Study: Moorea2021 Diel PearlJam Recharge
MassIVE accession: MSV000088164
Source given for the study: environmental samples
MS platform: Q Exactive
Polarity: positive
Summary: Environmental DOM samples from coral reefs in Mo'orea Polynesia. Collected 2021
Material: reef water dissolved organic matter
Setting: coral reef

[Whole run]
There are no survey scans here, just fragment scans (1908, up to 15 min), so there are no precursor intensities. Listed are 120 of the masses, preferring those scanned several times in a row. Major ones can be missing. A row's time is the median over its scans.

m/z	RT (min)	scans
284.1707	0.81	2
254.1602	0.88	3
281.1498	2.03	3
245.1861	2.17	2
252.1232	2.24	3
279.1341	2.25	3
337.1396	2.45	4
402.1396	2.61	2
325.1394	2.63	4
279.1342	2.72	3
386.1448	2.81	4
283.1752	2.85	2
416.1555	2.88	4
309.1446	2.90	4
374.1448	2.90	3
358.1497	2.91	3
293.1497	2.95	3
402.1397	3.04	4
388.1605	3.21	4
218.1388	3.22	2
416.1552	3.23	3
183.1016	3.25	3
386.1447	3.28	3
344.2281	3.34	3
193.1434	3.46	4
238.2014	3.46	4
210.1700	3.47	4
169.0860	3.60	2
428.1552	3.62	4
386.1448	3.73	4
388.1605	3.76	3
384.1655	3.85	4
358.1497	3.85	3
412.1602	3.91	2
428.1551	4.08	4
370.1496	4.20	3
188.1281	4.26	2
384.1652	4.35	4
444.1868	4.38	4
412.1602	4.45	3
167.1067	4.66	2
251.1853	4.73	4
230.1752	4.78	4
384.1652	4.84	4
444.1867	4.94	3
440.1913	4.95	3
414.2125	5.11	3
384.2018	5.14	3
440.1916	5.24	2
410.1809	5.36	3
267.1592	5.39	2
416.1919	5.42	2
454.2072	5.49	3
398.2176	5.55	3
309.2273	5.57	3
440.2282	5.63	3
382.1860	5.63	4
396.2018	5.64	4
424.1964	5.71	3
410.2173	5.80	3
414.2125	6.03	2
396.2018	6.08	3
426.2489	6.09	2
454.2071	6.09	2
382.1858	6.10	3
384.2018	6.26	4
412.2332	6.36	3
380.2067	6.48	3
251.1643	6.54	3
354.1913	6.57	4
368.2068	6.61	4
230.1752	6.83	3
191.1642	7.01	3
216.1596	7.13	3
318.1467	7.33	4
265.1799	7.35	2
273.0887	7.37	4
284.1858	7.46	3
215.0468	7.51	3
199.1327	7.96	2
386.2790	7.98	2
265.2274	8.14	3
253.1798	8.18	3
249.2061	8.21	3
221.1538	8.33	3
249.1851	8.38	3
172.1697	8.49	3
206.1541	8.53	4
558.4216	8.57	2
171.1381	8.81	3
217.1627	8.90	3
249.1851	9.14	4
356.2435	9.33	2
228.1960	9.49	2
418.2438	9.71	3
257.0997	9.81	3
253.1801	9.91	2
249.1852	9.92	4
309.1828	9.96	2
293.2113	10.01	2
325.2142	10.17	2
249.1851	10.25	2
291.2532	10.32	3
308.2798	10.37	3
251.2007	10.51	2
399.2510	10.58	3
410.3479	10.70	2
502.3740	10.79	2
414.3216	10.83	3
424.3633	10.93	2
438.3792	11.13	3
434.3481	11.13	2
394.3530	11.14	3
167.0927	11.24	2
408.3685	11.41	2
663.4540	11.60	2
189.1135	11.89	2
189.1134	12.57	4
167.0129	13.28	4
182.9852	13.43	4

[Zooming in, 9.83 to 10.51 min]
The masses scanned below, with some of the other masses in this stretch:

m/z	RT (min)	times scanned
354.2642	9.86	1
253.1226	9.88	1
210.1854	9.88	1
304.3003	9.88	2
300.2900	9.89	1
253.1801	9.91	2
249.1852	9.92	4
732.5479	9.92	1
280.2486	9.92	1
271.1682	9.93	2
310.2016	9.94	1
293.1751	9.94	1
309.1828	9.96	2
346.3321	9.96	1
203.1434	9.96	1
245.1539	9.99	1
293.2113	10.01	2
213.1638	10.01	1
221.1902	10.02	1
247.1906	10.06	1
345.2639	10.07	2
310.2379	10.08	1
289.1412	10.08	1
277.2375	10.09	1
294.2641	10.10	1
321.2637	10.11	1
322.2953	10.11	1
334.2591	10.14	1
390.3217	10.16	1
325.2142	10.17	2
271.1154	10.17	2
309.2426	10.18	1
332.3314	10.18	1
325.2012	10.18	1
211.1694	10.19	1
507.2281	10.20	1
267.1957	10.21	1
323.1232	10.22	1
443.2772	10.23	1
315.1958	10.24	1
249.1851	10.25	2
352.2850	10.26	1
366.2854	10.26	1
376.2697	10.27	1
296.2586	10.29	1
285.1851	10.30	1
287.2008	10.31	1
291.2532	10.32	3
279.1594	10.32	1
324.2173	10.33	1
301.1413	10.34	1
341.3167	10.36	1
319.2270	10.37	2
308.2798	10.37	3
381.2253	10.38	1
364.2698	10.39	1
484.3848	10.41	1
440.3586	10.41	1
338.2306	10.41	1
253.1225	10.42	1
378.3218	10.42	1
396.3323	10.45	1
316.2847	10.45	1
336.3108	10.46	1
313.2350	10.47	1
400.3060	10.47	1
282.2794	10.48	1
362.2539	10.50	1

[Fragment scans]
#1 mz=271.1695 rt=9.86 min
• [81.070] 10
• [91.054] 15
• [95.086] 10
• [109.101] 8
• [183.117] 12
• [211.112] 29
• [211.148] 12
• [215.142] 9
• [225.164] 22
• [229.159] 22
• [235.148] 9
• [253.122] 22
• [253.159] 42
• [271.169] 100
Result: Ion formula C18H23O2+; adduct and structure open. (p = 1.00).
Annotated peaks:
m/z 81.070 C6H9+
m/z 91.054 C7H7+
m/z 95.086 C7H11+
m/z 109.101 C8H13+
m/z 183.117 C14H15+ (loss of C4H8O2)
m/z 211.112 C15H15O+ (loss of C3H8O)
m/z 211.148 C16H19+ (loss of C2H4O2)
m/z 215.142 C15H19O+ (loss of C3H4O)
m/z 225.164 C17H21+ (loss of CH2O2)
m/z 229.159 C16H21O+ (loss of C2H2O)
m/z 235.148 C18H19+ (loss of 2 H2O)
m/z 253.159 C18H21O+ (loss of H2O)
m/z 271.169 precursor

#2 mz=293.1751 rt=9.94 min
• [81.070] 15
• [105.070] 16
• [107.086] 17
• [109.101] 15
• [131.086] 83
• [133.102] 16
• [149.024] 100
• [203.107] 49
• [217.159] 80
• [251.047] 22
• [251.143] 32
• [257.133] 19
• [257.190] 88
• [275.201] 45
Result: C17H25O4+; most likely C17H24O4 as [M+H]+. No structure assigned. (p = 0.94).
Annotated peaks:
m/z 81.070 C6H9+
m/z 105.070 C8H9+
m/z 107.086 C8H11+
m/z 109.101 C8H13+
m/z 131.086 C10H11+
m/z 133.102 C10H13+
m/z 149.024 C8H5O3+
m/z 203.107 C13H15O2+ (loss of C4H10O2)
m/z 217.159 C15H21O+ (loss of C2H4O3)

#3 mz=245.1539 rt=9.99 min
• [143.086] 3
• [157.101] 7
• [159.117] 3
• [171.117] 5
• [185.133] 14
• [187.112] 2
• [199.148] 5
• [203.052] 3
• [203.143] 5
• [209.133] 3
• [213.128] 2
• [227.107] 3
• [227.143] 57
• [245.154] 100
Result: Ion formula C16H21O2+; adduct and structure open. (p = 1.00).
Annotated peaks:
m/z 143.086 C11H11+
m/z 157.101 C12H13+ (loss of C4H8O2)
m/z 159.117 C12H15+ (loss of C4H6O2)
m/z 171.117 C13H15+ (loss of C3H6O2)
m/z 185.133 C14H17+ (loss of C2H4O2)
m/z 187.112 C13H15O+ (loss of C3H6O)
m/z 199.148 C15H19+ (loss of CH2O2)
m/z 203.143 C14H19O+ (loss of C2H2O)
m/z 209.133 C16H17+ (loss of 2 H2O)
m/z 213.128 C15H17O+ (loss of CH4O)
m/z 227.143 C16H19O+ (loss of H2O)
m/z 245.154 precursor

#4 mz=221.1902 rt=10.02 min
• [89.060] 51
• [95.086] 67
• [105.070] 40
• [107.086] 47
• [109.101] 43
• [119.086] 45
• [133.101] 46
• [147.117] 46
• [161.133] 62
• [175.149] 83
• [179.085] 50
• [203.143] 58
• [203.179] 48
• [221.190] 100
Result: Ion formula C15H25O+; adduct and structure open. (p = 1.00).
Annotated peaks:
m/z 95.086 C7H11+
m/z 105.070 C8H9+
m/z 107.086 C8H11+
m/z 109.101 C8H13+
m/z 119.086 C9H11+
m/z 133.101 C10H13+ (loss of C5H12O)
m/z 147.117 C11H15+ (loss of C4H10O)
m/z 161.133 C12H17+ (loss of C3H8O)
m/z 175.149 C13H19+ (loss of C2H6O)
m/z 203.179 C15H23+ (loss of H2O)
m/z 221.190 precursor

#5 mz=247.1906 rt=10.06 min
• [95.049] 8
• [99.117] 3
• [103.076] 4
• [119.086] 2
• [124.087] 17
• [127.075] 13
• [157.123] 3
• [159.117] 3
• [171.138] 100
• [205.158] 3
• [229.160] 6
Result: C13H27O4+; most likely C13H26O4 as [M+H]+. No structure assigned. (p = 0.95).
Annotated peaks:
m/z 95.049 C6H7O+
m/z 127.075 C7H11O2+
m/z 171.138 C10H19O2+ (loss of C3H8O2)

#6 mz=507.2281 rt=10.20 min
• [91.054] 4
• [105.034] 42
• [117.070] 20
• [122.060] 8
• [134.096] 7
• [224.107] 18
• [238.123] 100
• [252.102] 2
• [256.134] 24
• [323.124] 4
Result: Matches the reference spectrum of Asperphenamate. Formula C32H30N2O4, ion [M+H]+, structure C(=O)(OCC(Cc1ccccc1)NC(=O)c1ccccc1)C(Cc1ccccc1)NC(=O)c1ccccc1. (Carboxylic acids and derivatives).
Annotated peaks:
m/z 105.034 C7H5O+ benzoyl
m/z 117.070 C9H9+
m/z 122.060 C7H8NO+ from *NC(=O)c1ccccc1
m/z 134.096 C9H12N+
m/z 224.107 C15H14NO+ from *C(Cc1ccccc1)NC(=O)c1ccccc1
m/z 238.123 C16H16NO+ from *CC(Cc1ccccc1)NC(=O)c1ccccc1
m/z 256.134 C16H18NO2+

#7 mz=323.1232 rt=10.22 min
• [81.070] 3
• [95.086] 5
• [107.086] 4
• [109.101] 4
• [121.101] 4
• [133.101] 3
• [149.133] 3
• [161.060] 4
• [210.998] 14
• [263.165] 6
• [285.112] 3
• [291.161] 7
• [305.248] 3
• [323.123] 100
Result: Low-mass fragments fit 133.101 C10H13+, 121.101 C9H13+, 109.101 C8H13+, 107.086 C8H11+, 95.086 C7H11+, 81.070 C6H9+.

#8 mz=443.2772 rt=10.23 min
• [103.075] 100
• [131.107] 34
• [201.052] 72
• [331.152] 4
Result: Tentative composition C20H44O8P+. (p = 0.54).
Annotated peaks:
m/z 103.075 C5H11O2+
m/z 131.107 C7H15O2+
m/z 201.052 C5H14O6P+

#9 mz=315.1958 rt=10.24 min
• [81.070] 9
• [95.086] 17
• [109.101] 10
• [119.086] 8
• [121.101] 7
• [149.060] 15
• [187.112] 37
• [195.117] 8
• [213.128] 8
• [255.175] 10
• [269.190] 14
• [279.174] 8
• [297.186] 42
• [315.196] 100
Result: [M+H]+ of C20H26O3; a weak lead is CC(C)c1ccc2c(c1)C(=O)CC1C(C)(C(=O)O)CCCC21C or something close to it. (p = 0.53). Class: Prenol lipids.
Structure candidates for C20H26O3 [M+H]+, most likely first:
CC(C)c1ccc2c(c1)C(=O)CC1C(C)(C(=O)O)CCCC21C (0.14)
none of these (0.86)
Annotated peaks:
m/z 81.070 C6H9+
m/z 95.086 C7H11+
m/z 109.101 C8H13+
m/z 119.086 C9H11+
m/z 121.101 C9H13+
m/z 149.060 C9H9O2+
m/z 187.112 C13H15O+
m/z 195.117 C15H15+
m/z 213.128 C15H17O+
m/z 255.175 C18H23O+ (loss of C2H4O2)
m/z 269.190 C19H25O+ (loss of CH2O2)
m/z 279.174 C20H23O+ (loss of 2 H2O)
m/z 297.186 C20H25O2+ (loss of H2O)
m/z 315.196 precursor

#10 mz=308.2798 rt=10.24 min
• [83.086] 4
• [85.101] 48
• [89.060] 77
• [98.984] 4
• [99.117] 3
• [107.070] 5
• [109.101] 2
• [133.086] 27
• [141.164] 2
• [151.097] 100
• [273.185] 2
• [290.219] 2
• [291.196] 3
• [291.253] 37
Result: [M+NH4]+ of C16H34O4; a weak lead is 2-[2-(2-decoxyethoxy)ethoxy]ethanol, CCCCCCCCCCOCCOCCOCCO or something close to it. (p = 0.56). Class: Organooxygen compounds.
Annotated peaks:
m/z 85.101 C6H13+
m/z 107.070 C4H11O3+
m/z 151.097 C6H15O4+
m/z 291.253 C16H35O4+ (loss of NH3)

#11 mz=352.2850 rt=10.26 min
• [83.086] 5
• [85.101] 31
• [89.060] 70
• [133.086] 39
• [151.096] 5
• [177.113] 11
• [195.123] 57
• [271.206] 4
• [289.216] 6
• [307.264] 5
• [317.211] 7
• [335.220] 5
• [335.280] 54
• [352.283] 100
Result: Low-mass fragments fit 133.086 C6H13O3+, 89.060 C4H9O2+, 85.101 C6H13+, 83.086 C6H11+. Often a marker: 133.086 (polyethylene glycol unit), 89.060 (polyethylene glycol unit); isomers are possible.

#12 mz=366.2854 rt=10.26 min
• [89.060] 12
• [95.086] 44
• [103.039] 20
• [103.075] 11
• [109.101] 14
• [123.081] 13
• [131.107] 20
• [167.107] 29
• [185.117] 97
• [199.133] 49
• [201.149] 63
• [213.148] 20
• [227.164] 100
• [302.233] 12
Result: Tentative composition C18H40NO6+. This ion alone may not settle the call. (p = 0.75).
Annotated peaks:
m/z 89.060 C4H9O2+
m/z 95.086 C7H11+
m/z 103.039 C4H7O3+
m/z 103.075 C5H11O2+
m/z 109.101 C8H13+
m/z 123.081 C8H11O+
m/z 131.107 C7H15O2+
m/z 167.107 C10H15O2+
m/z 185.117 C10H17O3+
m/z 199.133 C11H19O3+
m/z 201.149 C11H21O3+
m/z 302.233 C16H32NO4+

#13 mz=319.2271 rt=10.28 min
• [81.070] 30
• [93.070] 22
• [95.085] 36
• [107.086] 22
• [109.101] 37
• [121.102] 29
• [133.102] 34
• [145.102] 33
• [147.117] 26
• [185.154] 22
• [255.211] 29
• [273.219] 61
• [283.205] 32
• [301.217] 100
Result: Precursor loses H2O to 301.217, 2 H2O to 283.205, CH2O2 + H2O to 255.211. Low-mass fragments fit 147.117 C11H15+, 145.102 C11H13+, 133.102 C10H13+, 121.102 C9H13+, 109.101 C8H13+, 107.086 C8H11+, 95.085 C7H11+, 93.070 C7H9+, 81.070 C6H9+.

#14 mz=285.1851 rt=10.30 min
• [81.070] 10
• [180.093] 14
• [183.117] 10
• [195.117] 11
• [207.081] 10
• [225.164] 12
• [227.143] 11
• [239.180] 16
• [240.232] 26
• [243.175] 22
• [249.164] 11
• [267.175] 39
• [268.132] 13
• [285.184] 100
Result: Ion formula C19H25O2+; adduct and structure open. (p = 1.00).
Structure candidates for C19H26O3 [M+H-H2O]+, most likely first:
formestane, CC12CCC3C(CCC4=C(O)C(=O)CCC43C)C1CCC2=O (0.13)
none of these (0.87)
Annotated peaks:
m/z 81.070 C6H9+
m/z 180.093 C14H12+•
m/z 183.117 C14H15+
m/z 195.117 C15H15+ (loss of C4H10O2)
m/z 225.164 C17H21+ (loss of C2H4O2)
m/z 227.143 C16H19O+ (loss of C3H6O)
m/z 239.180 C18H23+ (loss of CH2O2)
m/z 243.175 C17H23O+ (loss of C2H2O)
m/z 249.164 C19H21+ (loss of 2 H2O)
m/z 267.175 C19H23O+ (loss of H2O)
m/z 285.184 precursor

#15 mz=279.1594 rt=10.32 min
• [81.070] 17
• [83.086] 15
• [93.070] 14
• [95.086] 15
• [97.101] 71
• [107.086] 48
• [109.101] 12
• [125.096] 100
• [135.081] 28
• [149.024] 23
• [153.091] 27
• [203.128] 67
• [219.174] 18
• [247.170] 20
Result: [M+H]+ of C16H22O4; a weak lead is 1-O-methyl 9-O-phenyl nonanedioate, COC(=O)CCCCCCCC(=O)Oc1ccccc1 or something close to it. (p = 0.51).
Structure candidates for C16H22O4 [M+H]+, most likely first:
1-O-methyl 9-O-phenyl nonanedioate, COC(=O)CCCCCCCC(=O)Oc1ccccc1 (0.30)
none of these (0.70)
Annotated peaks:
m/z 81.070 C6H9+
m/z 83.086 C6H11+
m/z 93.070 C7H9+
m/z 95.086 C7H11+
m/z 97.101 C7H13+
m/z 107.086 C8H11+
m/z 109.101 C8H13+
m/z 125.096 C8H13O+
m/z 135.081 C9H11O+
m/z 149.024 C8H5O3+
m/z 153.091 C9H13O2+
m/z 203.128 C10H19O4+ (loss of C6H4)

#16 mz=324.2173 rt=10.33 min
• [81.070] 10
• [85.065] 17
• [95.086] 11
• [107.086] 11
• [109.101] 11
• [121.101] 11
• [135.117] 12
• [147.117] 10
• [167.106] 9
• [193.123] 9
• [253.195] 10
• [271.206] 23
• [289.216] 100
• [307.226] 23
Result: Low-mass fragments fit 147.117 C11H15+, 135.117 C10H15+, 121.101 C9H13+, 109.101 C8H13+, 107.086 C8H11+, 95.086 C7H11+, 85.065 C5H9O+, 81.070 C6H9+.

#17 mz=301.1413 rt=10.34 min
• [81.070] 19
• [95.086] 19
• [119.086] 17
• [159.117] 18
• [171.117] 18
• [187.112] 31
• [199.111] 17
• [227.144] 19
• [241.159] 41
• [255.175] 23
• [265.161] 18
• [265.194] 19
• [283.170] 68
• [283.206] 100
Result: Appears at about the same time as scan 15, and the two masses fit one molecule, C16H22O4, as [M+H]+ there and [M+Na]+ here. So this ion is probably C16H22NaO4+.
Annotated peaks:
m/z 81.070 C6H9+
m/z 95.086 C7H11+
m/z 119.086 C9H11+
m/z 159.117 C12H15+
m/z 171.117 C13H15+
m/z 187.112 C13H15O+
m/z 199.111 C14H15O+
m/z 227.144 C16H19O+

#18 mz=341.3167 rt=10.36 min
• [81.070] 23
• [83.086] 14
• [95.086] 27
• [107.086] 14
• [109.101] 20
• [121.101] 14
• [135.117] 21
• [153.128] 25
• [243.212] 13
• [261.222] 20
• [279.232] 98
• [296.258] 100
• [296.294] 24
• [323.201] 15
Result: Precursor loses CH3NO to 296.294, C2H7N to 296.258. Low-mass fragments fit 153.128 C10H17O+, 135.117 C10H15+, 121.101 C9H13+, 109.101 C8H13+, 107.086 C8H11+, 95.086 C7H11+, 83.086 C6H11+, 81.070 C6H9+. Tentative formulas, best first: C20H41N2O2+, score 0.22.

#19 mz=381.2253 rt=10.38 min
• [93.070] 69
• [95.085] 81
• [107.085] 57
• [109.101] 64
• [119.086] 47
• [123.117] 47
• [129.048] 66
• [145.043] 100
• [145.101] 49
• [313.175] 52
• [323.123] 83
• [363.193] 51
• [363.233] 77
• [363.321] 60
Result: C19H34NaO6+; most likely C19H34O6 as [M+Na]+. No structure assigned. (p = 0.91). Class: Fatty Acyls. This ion alone may not settle the call.
Annotated peaks:
m/z 93.070 C7H9+
m/z 95.085 C7H11+
m/z 107.085 C8H11+
m/z 109.101 C8H13+
m/z 119.086 C9H11+
m/z 123.117 C9H15+
m/z 145.101 C11H13+

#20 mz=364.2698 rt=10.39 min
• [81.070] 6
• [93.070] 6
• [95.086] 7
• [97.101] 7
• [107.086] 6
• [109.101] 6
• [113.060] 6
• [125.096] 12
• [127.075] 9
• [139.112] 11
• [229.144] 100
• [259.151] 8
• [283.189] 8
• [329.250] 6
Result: C18H38NO6+; most likely C18H34O6 as [M+NH4]+. No structure assigned. Much of the strong signal is not assigned to this ion.

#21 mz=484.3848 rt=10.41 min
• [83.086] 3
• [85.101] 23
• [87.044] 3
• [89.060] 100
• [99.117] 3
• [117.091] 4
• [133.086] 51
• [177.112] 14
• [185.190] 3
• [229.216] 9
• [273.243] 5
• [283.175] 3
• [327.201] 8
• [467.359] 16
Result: [M+NH4]+ of C24H50O8; a weak lead is CCCCCCCCCCOCCOCCOCCOCCOCCOCCOCCO or something close to it. (p = 0.66). Class: Organooxygen compounds.
Annotated peaks:
m/z 85.101 C6H13+
m/z 89.060 C4H9O2+
m/z 117.091 C6H13O2+
m/z 133.086 C6H13O3+
m/z 177.112 C8H17O4+
m/z 229.216 C14H29O2+
m/z 327.201 C14H31O8+
m/z 467.359 C24H51O8+ (loss of NH3)

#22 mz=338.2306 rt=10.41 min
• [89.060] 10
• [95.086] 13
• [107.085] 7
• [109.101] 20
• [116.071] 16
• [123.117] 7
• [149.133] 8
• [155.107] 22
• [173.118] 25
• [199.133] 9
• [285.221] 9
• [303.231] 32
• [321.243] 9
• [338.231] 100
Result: Ion formula C17H33NNaO4+; adduct and structure open. This ion alone may not settle the call. (p = 0.96).
Annotated peaks:
m/z 95.086 C7H11+
m/z 107.085 C8H11+
m/z 109.101 C8H13+
m/z 116.071 C5H10NO2+
m/z 123.117 C9H15+
m/z 149.133 C11H17+
m/z 155.107 C9H15O2+
m/z 173.118 C9H17O3+
m/z 199.133 C11H19O3+
m/z 338.231 precursor

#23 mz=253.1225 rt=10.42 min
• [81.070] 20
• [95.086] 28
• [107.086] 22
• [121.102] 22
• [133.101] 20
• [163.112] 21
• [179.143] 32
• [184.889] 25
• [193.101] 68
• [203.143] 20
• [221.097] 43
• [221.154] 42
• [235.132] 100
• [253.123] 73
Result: Ion formula C17H17O2+; adduct and structure open. A better scan would help confirm this.

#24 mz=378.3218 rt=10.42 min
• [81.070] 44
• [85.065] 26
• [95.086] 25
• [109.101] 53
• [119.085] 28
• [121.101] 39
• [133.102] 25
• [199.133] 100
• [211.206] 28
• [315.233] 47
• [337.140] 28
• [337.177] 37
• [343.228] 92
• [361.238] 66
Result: Tentative composition C20H44NO5+. A better scan would help confirm this. (p = 0.71).
Annotated peaks:
m/z 81.070 C6H9+
m/z 85.065 C5H9O+
m/z 95.086 C7H11+
m/z 109.101 C8H13+
m/z 119.085 C9H11+
m/z 121.101 C9H13+
m/z 133.102 C10H13+
m/z 199.133 C11H19O3+

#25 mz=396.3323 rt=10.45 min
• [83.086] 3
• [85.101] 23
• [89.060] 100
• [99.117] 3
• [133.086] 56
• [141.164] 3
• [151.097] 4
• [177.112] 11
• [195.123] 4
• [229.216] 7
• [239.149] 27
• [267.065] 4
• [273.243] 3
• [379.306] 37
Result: [M+NH4]+ of C20H42O6; a weak lead is 2-[2-[2-[2-(2-decoxyethoxy)ethoxy]ethoxy]ethoxy]ethanol, CCCCCCCCCCOCCOCCOCCOCCOCCO or something close to it. (p = 0.51). Class: Organooxygen compounds.
Annotated peaks:
m/z 85.101 C6H13+
m/z 89.060 C4H9O2+
m/z 133.086 C6H13O3+
m/z 151.097 C6H15O4+
m/z 177.112 C8H17O4+
m/z 195.123 C8H19O5+
m/z 239.149 C10H23O6+
m/z 379.306 C20H43O6+ (loss of NH3)

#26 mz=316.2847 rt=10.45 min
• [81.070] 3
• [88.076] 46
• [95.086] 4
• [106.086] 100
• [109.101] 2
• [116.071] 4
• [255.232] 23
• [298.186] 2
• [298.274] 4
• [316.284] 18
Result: [M+H]+ of C18H37NO3; a weak lead is N,N-bis(2-hydroxyethyl)tetradecanamide, CCCCCCCCCCCCCC(=O)N(CCO)CCO or something close to it. (p = 0.54). Class: Fatty Acyls.
Annotated peaks:
m/z 88.076 C4H10NO+
m/z 95.086 C7H11+
m/z 106.086 C4H12NO2+
m/z 116.071 C5H10NO2+
m/z 255.232 C16H31O2+ (loss of C2H7NO)
m/z 316.284 precursor

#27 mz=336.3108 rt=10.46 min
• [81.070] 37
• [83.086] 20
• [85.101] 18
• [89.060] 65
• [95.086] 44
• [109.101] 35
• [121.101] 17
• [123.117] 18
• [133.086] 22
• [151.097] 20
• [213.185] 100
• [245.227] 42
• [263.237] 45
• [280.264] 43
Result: C18H42NO4+; most likely C18H38O4 as [M+NH4]+. No structure assigned. (p = 0.76).
Annotated peaks:
m/z 81.070 C6H9+
m/z 83.086 C6H11+
m/z 85.101 C6H13+
m/z 95.086 C7H11+
m/z 109.101 C8H13+
m/z 121.101 C9H13+
m/z 123.117 C9H15+
m/z 151.097 C6H15O4+

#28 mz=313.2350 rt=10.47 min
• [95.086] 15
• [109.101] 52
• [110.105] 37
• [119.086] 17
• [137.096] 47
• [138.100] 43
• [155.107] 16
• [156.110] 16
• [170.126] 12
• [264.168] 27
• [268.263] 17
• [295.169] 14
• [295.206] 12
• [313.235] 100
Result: Ion formula C16H34NaO4+; adduct and structure open. This ion alone may not settle the call.

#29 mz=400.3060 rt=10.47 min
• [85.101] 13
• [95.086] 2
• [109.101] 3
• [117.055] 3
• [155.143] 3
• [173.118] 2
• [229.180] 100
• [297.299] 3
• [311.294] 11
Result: Tentative composition C22H42NO5+. (p = 0.55).
Annotated peaks:
m/z 85.101 C6H13+
m/z 229.180 C13H25O3+
m/z 311.294 C20H39O2+ (loss of C2H3NO3)

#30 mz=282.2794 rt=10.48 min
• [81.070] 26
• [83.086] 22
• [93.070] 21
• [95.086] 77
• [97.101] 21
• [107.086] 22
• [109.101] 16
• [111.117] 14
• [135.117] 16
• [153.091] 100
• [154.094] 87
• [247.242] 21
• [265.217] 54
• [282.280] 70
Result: Ion formula C18H36NO+; adduct and structure open. A better scan would help confirm this.

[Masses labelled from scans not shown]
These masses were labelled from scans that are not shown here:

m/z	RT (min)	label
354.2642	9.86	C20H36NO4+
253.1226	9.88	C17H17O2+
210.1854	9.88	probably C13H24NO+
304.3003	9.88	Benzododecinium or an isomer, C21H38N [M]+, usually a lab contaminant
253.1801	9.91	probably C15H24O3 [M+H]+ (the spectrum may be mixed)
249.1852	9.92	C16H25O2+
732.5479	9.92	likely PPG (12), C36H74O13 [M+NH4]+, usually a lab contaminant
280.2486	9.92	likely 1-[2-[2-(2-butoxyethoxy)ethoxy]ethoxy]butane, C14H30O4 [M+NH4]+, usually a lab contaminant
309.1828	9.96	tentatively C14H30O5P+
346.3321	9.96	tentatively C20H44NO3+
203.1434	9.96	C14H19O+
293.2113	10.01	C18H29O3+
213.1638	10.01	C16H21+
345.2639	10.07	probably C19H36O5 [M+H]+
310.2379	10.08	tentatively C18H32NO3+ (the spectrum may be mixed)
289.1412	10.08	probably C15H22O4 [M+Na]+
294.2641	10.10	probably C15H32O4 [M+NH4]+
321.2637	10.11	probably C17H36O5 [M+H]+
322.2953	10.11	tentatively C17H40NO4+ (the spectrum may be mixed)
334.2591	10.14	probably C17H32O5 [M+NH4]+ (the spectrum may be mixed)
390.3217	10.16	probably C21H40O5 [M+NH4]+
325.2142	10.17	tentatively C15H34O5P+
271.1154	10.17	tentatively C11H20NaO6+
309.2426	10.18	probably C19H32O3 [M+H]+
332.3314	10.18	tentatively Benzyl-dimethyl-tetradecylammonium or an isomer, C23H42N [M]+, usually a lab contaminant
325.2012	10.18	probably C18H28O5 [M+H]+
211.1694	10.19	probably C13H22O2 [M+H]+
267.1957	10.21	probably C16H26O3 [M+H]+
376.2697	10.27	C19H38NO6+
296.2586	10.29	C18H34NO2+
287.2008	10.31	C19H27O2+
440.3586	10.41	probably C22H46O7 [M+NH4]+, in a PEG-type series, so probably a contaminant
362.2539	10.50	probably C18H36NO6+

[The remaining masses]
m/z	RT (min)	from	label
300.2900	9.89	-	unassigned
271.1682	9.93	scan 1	C18H23O2+
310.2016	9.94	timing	probably [M+NH4]+ of the molecule that gives 293.1751 (C17H24O4)
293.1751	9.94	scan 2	probably C17H24O4 [M+H]+
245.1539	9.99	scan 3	C16H21O2+
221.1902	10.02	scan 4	C15H25O+
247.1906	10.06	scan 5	probably C13H26O4 [M+H]+
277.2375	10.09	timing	probably [M+H]+ of the molecule that gives 294.2641 (C15H32O4)
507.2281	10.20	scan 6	putatively Asperphenamate, C32H30N2O4 [M+H]+
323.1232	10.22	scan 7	unassigned
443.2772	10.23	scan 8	tentatively C20H44O8P+
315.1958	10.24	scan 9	tentatively CC(C)c1ccc2c(c1)C(=O)CC1C(C)(C(=O)O)CCCC21C or an isomer, C20H26O3 [M+H]+
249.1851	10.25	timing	probably [M+H-H2O]+ of the molecule that gives 267.1957 (C16H26O3)
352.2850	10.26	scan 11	unassigned
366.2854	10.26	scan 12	tentatively C18H40NO6+
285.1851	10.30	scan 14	C19H25O2+
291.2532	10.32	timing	probably [M+H]+ of the molecule that gives 308.2798 (tentatively 2-[2-(2-decoxyethoxy)ethoxy]ethanol or an isomer), usually a lab contaminant
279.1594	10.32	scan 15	tentatively 1-O-methyl 9-O-phenyl nonanedioate or an isomer, C16H22O4 [M+H]+
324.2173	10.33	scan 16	unassigned
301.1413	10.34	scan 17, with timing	probably [M+Na]+ of the molecule that gives 279.1594 (tentatively 1-O-methyl 9-O-phenyl nonanedioate or an isomer)
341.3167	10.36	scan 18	unassigned
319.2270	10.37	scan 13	unassigned
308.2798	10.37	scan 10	tentatively 2-[2-(2-decoxyethoxy)ethoxy]ethanol or an isomer, C16H34O4 [M+NH4]+, usually a lab contaminant
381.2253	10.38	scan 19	probably C19H34O6 [M+Na]+
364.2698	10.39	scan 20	probably C18H34O6 [M+NH4]+ (the spectrum may be mixed)
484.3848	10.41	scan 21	tentatively CCCCCCCCCCOCCOCCOCCOCCOCCOCCOCCO or an isomer, C24H50O8 [M+NH4]+, usually a lab contaminant
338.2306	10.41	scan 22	probably C17H33NNaO4+
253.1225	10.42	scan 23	probably C17H17O2+
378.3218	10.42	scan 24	tentatively C20H44NO5+
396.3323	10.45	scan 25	tentatively 2-[2-[2-[2-(2-decoxyethoxy)ethoxy]ethoxy]ethoxy]ethanol or an isomer, C20H42O6 [M+NH4]+, usually a lab contaminant
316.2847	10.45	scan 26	tentatively N,N-bis(2-hydroxyethyl)tetradecanamide or an isomer, C18H37NO3 [M+H]+, usually a lab contaminant
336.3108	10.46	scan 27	probably C18H38O4 [M+NH4]+, in a PEG-type series, so probably a contaminant
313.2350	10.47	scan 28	probably C16H34NaO4+
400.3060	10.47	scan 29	tentatively C22H42NO5+
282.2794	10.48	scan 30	probably C18H36NO+

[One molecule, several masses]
- At 9.94 min, 2 masses probably come from one molecule, C17H24O4: 293.1751 [M+H]+ and 310.2016 [M+NH4]+.
- At 10.10 min, 2 masses probably come from one molecule, C15H32O4: 294.2641 [M+NH4]+ and 277.2375 [M+H]+.
- At 10.21 min, 2 masses probably come from one molecule, C16H26O3: 267.1957 [M+H]+ and 249.1851 [M+H-H2O]+.
- At 10.32 min, 2 masses probably come from one molecule, tentatively 1-O-methyl 9-O-phenyl nonanedioate or an isomer (C16H22O4): 279.1594 [M+H]+ and 301.1413 [M+Na]+.
- At 10.37 min, 2 masses probably come from one molecule, tentatively 2-[2-(2-decoxyethoxy)ethoxy]ethanol or an isomer (C16H34O4), usually a lab contaminant: 308.2798 [M+NH4]+ and 291.2532 [M+H]+.